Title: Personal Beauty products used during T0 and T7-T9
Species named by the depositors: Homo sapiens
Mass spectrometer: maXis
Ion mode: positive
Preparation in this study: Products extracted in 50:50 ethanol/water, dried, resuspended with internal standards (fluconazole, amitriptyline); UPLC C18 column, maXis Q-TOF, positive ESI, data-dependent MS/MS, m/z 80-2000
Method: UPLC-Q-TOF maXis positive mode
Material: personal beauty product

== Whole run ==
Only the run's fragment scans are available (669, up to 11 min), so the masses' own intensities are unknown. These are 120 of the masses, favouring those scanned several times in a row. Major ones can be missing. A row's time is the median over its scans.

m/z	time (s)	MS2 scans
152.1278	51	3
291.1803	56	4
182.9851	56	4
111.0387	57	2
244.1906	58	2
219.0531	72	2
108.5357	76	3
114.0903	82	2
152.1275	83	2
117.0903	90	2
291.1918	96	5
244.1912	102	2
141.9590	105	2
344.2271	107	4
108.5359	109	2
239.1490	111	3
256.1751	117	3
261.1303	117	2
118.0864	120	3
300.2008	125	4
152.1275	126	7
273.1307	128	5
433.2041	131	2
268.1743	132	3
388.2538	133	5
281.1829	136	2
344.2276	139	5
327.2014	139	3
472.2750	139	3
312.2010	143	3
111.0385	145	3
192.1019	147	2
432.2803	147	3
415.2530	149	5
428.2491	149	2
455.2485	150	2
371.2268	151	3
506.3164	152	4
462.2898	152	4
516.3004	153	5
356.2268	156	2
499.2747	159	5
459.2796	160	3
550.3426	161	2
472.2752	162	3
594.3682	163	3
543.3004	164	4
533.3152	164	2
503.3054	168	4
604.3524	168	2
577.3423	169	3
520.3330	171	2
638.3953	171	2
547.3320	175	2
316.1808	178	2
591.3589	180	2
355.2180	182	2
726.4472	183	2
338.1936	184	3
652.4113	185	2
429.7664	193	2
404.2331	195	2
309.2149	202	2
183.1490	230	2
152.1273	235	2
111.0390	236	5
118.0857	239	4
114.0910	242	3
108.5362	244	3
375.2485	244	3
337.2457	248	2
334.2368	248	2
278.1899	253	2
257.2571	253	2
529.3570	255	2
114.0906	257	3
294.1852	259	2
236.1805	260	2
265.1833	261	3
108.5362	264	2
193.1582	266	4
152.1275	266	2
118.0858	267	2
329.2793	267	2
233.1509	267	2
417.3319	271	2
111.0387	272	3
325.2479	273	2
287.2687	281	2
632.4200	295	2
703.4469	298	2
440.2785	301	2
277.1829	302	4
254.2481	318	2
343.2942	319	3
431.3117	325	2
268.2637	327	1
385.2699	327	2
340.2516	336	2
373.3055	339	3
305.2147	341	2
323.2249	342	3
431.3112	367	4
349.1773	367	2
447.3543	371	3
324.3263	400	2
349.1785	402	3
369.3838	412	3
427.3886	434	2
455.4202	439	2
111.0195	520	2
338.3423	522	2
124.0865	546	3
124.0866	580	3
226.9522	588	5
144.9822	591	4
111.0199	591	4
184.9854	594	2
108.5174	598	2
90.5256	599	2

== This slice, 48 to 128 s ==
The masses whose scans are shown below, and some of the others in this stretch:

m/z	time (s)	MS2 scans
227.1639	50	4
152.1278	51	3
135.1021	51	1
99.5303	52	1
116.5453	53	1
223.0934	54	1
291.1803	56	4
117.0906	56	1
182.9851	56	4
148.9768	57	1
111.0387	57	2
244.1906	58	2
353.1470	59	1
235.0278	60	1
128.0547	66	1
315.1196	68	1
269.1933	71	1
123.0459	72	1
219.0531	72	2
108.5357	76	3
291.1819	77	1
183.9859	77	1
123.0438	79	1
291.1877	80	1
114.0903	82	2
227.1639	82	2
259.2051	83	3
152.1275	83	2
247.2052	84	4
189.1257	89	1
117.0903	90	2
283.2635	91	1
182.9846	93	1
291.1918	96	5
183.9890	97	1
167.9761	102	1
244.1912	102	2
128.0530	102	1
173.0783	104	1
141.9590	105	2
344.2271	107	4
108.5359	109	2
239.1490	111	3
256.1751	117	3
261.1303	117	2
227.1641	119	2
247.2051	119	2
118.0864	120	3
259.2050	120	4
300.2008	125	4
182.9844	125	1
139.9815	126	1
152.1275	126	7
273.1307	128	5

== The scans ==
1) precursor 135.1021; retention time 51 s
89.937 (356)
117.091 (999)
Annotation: Likely formula C6H14O3 ([M+H]+, ion C6H15O3+). (p = 0.90). Likely class: Organooxygen compounds. This scan alone may not settle the call.
Peak formulas, by exact mass: 117.091 C6H13O2+ (loss of H2O)

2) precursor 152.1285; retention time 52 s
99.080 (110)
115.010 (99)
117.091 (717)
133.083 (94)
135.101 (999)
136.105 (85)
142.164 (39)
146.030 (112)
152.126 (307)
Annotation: Elutes with scan 1, and together they fit one molecule, C6H14O3, as [M+H]+ there and [M+NH4]+ here. The ion is then C6H18NO3+.
Peak formulas, by exact mass: 135.101 C6H15O3+ (loss of NH3) | 117.091 C6H13O2+ (loss of H2O + NH3) | 99.080 C6H11O+ (loss of 2 H2O + NH3)
Ranked candidates for C6H14O3 [M+NH4]+: 1,1'-oxydi-2-propanol, CC(O)COCC(C)O: 0.14 | 2-(2-Ethoxyethoxy)ethanol, CCOCCOCCO: 0.11 | other: 0.75

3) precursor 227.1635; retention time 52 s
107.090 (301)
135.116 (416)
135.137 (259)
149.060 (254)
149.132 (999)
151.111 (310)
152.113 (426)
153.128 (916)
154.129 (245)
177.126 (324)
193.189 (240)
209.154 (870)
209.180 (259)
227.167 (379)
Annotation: Composition C13H23O3+; not identified further. (p = 0.98).
Peak formulas, by exact mass: 209.154 C13H21O2+ (loss of H2O) | 177.126 C12H17O+ | 153.128 C10H17O+ (loss of C3H6O2) | 151.111 C10H15O+ (loss of C3H8O2) | 149.132 C11H17+ (loss of C2H6O3) | 135.116 C10H15+ (loss of C3H8O3)
Ranked candidates for C13H22O3 [M+H]+: Methyl dihydrojasmonate, CCCCCC1C(=O)CCC1CC(=O)OC: 0.24 | CCCCC1OC2CC(CC(=O)OC)C1C2: 0.09 | methyl 2-[2-(3-methylbutyl)-3-oxocyclopentyl]acetate, COC(=O)CC1CCC(=O)C1CCC(C)C: 0.08 | other: 0.59

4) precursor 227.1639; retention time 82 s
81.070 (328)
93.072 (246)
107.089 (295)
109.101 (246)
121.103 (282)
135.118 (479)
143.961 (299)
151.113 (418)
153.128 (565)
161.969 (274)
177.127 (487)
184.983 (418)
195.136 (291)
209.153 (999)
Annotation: Composition C13H23O3+; not identified further.

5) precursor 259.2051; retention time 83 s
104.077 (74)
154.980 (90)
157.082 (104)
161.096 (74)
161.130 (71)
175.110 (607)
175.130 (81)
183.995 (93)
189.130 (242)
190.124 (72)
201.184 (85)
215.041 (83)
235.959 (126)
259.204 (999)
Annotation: Likely formula C18H26O ([M+H]+, ion C18H27O+).

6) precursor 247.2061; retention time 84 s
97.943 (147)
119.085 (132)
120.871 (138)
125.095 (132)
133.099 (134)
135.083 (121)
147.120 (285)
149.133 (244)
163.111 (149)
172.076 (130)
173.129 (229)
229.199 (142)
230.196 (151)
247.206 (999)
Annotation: Ion formula probably C17H27O+. Some main peaks are unassigned, so the spectrum may be mixed.

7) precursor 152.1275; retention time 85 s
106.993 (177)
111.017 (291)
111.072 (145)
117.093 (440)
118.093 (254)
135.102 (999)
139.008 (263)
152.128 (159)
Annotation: Composition C6H18NO3+; not identified further. This scan alone may not settle the call.

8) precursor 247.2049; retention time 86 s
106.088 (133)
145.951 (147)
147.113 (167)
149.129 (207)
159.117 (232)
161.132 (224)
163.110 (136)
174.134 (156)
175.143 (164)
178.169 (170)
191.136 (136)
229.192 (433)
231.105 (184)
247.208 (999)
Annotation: Ion formula probably C17H27O+.

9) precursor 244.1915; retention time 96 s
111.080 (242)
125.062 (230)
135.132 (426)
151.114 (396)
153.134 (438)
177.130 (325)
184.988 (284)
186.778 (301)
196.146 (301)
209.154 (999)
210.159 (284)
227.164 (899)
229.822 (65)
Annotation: Ion formula probably C13H26NO3+. Some main peaks are unassigned, so the spectrum may be mixed.

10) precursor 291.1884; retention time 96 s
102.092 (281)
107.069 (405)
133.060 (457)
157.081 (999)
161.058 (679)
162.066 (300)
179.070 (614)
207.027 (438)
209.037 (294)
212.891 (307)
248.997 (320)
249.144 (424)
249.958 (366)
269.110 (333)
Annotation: By mass alone: 107.069 C4H11O3+, 102.092 C5H12NO+.

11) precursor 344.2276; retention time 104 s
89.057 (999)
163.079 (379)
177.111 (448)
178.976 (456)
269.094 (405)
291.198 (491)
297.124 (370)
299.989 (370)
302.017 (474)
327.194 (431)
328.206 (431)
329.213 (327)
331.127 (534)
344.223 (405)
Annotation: Ion formula probably C14H34NO8+. This scan alone may not settle the call. Some main peaks are unassigned, so the spectrum may be mixed.

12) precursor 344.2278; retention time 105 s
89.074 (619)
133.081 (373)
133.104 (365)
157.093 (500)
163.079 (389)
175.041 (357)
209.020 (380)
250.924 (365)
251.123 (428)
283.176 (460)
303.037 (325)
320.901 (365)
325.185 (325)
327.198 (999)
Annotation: Ion formula probably C14H34NO8+. This scan alone may not settle the call. Some main peaks are unassigned, so the spectrum may be mixed.

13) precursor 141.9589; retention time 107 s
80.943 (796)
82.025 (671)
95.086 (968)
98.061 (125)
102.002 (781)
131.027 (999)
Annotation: No confident match or formula.

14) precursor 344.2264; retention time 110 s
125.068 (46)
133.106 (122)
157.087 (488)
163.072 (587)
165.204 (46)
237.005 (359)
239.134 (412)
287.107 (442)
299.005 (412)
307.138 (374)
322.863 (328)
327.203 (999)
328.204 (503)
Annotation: Ion formula probably C14H34NO8+. This scan alone may not settle the call. Some main peaks are unassigned, so the spectrum may be mixed.

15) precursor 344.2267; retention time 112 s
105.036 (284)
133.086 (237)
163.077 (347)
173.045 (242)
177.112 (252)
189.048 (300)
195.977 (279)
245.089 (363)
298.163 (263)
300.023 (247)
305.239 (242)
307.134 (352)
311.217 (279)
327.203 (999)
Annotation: Ion formula probably C14H34NO8+. This scan alone may not settle the call.

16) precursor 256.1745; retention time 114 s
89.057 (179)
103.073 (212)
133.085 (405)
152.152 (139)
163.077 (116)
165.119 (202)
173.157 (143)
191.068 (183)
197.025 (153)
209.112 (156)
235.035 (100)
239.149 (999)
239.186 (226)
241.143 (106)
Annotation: Composition C10H26NO6+; not identified further. This scan alone may not settle the call. Some main peaks are unassigned, so the spectrum may be mixed.

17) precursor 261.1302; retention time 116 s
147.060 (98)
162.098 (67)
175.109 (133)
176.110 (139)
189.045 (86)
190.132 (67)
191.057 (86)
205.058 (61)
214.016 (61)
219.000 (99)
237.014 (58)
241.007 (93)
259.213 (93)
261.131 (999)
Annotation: Ion formula probably C10H22NaO6+. This ion alone may not settle the call.

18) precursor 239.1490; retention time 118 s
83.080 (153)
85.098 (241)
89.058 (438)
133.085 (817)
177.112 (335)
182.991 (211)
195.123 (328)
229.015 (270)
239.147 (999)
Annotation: [M+H]+ of C10H22O6; best candidate, uncertain: pentaethylene glycol, OCCOCCOCCOCCOCCO. This scan alone may not settle the call. (p = 0.59).
Peak formulas, by exact mass: 239.147 precursor | 195.123 C8H19O5+ (loss of C2H4O) | 177.112 C8H17O4+ (loss of C2H6O2) | 133.085 C6H13O3+
Ranked candidates for C10H22O6 [M+H]+: pentaethylene glycol, OCCOCCOCCOCCOCCO: 0.59 | other: 0.41

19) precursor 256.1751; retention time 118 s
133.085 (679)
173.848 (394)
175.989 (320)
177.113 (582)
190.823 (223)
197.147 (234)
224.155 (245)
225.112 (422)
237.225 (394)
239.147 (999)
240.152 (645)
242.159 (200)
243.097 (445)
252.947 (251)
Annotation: Composition C10H26NO6+; not identified further. This scan alone may not settle the call. Some main peaks are unassigned, so the spectrum may be mixed.

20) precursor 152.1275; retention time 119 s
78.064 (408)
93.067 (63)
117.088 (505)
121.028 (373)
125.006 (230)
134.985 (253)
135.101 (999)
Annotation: Composition C6H18NO3+; not identified further. This scan alone may not settle the call.

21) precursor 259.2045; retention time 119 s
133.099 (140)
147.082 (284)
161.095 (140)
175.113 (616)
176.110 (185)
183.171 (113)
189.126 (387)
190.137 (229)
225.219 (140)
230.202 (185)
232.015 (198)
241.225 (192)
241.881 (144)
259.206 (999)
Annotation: [M+H]+ of C18H26O; a weak lead is Tonalide, CC(=O)c1cc2c(cc1C)C(C)(C)C(C)CC2(C)C or something close to it. (p = 0.67). Likely class: Tetralins.
Peak formulas, by exact mass: 259.206 precursor | 189.126 C13H17O+ (loss of C5H10) | 175.113 C12H15O+ (loss of C6H12) | 161.095 C11H13O+ (loss of C7H14) | 147.082 C10H11O+
Ranked candidates for C18H26O [M+H]+: Tonalide, CC(=O)c1cc2c(cc1C)C(C)(C)C(C)CC2(C)C: 0.44 | traseolide, CC(=O)c1cc2c(cc1C)C(C)(C)C(C)C2C(C)C: 0.09 | other: 0.47

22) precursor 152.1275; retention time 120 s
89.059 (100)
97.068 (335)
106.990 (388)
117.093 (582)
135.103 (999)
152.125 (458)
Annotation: Composition C6H18NO3+; not identified further. This scan alone may not settle the call.

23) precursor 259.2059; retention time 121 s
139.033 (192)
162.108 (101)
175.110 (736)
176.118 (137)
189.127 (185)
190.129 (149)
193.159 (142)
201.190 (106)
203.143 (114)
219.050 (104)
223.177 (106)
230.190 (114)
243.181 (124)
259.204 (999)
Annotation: [M+H]+ of C18H26O; a weak lead is Tonalide, CC(=O)c1cc2c(cc1C)C(C)(C)C(C)CC2(C)C or something close to it. (p = 0.67).
Peak formulas, by exact mass: 259.204 precursor | 203.143 C14H19O+ (loss of C4H8) | 193.159 C13H21O+ (loss of C5H6) | 189.127 C13H17O+ (loss of C5H10) | 175.110 C12H15O+ (loss of C6H12)
Ranked candidates for C18H26O [M+H]+: Tonalide, CC(=O)c1cc2c(cc1C)C(C)(C)C(C)CC2(C)C: 0.44 | other: 0.56

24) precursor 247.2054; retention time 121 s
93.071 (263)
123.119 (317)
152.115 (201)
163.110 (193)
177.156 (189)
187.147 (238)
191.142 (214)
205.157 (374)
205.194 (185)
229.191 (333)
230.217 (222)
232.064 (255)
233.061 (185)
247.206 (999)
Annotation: Losses from the precursor: C2H2O to 205.194, C3H6 to 205.157, C4H8 to 191.142. By mass alone: 93.071 C7H9+.

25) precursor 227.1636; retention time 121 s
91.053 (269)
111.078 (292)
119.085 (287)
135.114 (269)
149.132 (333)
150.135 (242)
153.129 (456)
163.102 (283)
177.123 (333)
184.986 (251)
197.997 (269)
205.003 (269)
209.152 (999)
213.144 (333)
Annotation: Composition C13H23O3+; not identified further. Some main peaks are unassigned, so the spectrum may be mixed.

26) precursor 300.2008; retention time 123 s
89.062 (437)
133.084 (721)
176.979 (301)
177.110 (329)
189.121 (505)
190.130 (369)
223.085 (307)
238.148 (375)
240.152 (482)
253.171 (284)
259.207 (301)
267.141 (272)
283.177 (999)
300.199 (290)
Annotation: No confident match or formula.

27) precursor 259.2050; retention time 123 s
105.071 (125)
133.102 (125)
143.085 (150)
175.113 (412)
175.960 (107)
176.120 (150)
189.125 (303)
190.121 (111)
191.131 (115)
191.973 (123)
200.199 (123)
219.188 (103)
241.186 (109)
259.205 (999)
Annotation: [M+H]+ of C18H26O; a weak lead is Tonalide, CC(=O)c1cc2c(cc1C)C(C)(C)C(C)CC2(C)C or something close to it.

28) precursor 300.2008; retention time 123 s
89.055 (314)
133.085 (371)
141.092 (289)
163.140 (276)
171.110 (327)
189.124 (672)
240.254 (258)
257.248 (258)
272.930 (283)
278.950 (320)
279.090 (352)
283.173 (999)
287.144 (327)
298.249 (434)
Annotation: Losses from the precursor: NH3 to 283.173. By mass alone: 141.092 C8H13O2+.

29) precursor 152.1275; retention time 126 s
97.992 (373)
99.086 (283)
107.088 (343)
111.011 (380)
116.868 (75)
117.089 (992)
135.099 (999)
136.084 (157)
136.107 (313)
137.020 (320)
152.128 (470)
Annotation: Composition C6H18NO3+; not identified further. This scan alone may not settle the call.

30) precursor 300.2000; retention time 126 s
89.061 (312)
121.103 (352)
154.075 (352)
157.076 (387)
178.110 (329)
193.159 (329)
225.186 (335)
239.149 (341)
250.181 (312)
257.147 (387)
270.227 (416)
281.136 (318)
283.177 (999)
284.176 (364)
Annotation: Ion formula probably C12H30NO7+. This scan alone may not settle the call. Some main peaks are unassigned, so the spectrum may be mixed.

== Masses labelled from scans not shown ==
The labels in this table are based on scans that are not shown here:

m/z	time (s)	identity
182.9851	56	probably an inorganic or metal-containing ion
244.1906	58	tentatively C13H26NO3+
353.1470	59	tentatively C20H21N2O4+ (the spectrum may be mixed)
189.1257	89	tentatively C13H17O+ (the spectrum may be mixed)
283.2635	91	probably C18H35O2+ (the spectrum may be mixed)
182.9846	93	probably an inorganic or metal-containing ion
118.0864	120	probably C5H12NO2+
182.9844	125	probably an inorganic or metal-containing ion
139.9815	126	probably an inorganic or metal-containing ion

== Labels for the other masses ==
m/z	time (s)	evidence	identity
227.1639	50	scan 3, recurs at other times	C13H23O3+ (perhaps background, or a peak's tail)
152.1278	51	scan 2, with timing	probably [M+NH4]+ of the molecule that gives 135.1021 (C6H14O3)
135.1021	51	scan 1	probably C6H14O3 [M+H]+
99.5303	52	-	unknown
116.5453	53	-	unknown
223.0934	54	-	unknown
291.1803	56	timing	probably [2M+Na]+ of the molecule that gives 135.1021 (C6H14O3)
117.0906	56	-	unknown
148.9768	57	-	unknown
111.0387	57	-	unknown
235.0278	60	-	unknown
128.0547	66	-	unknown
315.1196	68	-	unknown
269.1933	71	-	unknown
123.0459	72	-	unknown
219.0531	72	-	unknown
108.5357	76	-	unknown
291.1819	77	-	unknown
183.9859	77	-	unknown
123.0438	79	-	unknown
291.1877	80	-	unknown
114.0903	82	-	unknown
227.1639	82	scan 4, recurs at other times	probably C13H23O3+ (perhaps background, or a peak's tail)
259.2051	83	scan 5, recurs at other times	probably C18H26O [M+H]+ (perhaps background, or a peak's tail)
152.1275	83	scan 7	probably C6H18NO3+
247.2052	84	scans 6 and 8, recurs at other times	tentatively C17H27O+ (the spectrum may be mixed) (perhaps background, or a peak's tail)
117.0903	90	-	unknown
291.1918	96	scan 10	unknown
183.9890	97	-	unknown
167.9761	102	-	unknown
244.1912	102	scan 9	tentatively C13H26NO3+ (the spectrum may be mixed)
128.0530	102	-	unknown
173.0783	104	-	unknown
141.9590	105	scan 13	unknown
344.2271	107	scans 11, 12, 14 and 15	tentatively C14H34NO8+ (the spectrum may be mixed), in a PEG-type series, so probably a contaminant
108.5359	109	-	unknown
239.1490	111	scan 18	tentatively pentaethylene glycol, C10H22O6 [M+H]+, usually a lab contaminant
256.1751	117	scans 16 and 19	probably C10H26NO6+ (the spectrum may be mixed), in a PEG-type series, so probably a contaminant
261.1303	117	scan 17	tentatively C10H22NaO6+
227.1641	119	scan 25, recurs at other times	probably C13H23O3+ (the spectrum may be mixed) (perhaps background, or a peak's tail)
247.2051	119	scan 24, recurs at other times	unknown (perhaps background, or a peak's tail)
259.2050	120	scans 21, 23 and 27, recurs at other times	tentatively Tonalide or an isomer, C18H26O [M+H]+ (perhaps background, or a peak's tail)
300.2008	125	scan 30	tentatively C12H30NO7+ (the spectrum may be mixed), in a PEG-type series, so probably a contaminant
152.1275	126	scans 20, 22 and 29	probably C6H18NO3+
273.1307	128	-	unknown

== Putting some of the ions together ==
- At 51 s, 3 masses probably come from one molecule, C6H14O3: 135.1021 [M+H]+, 152.1278 [M+NH4]+ and 291.1803 [2M+Na]+.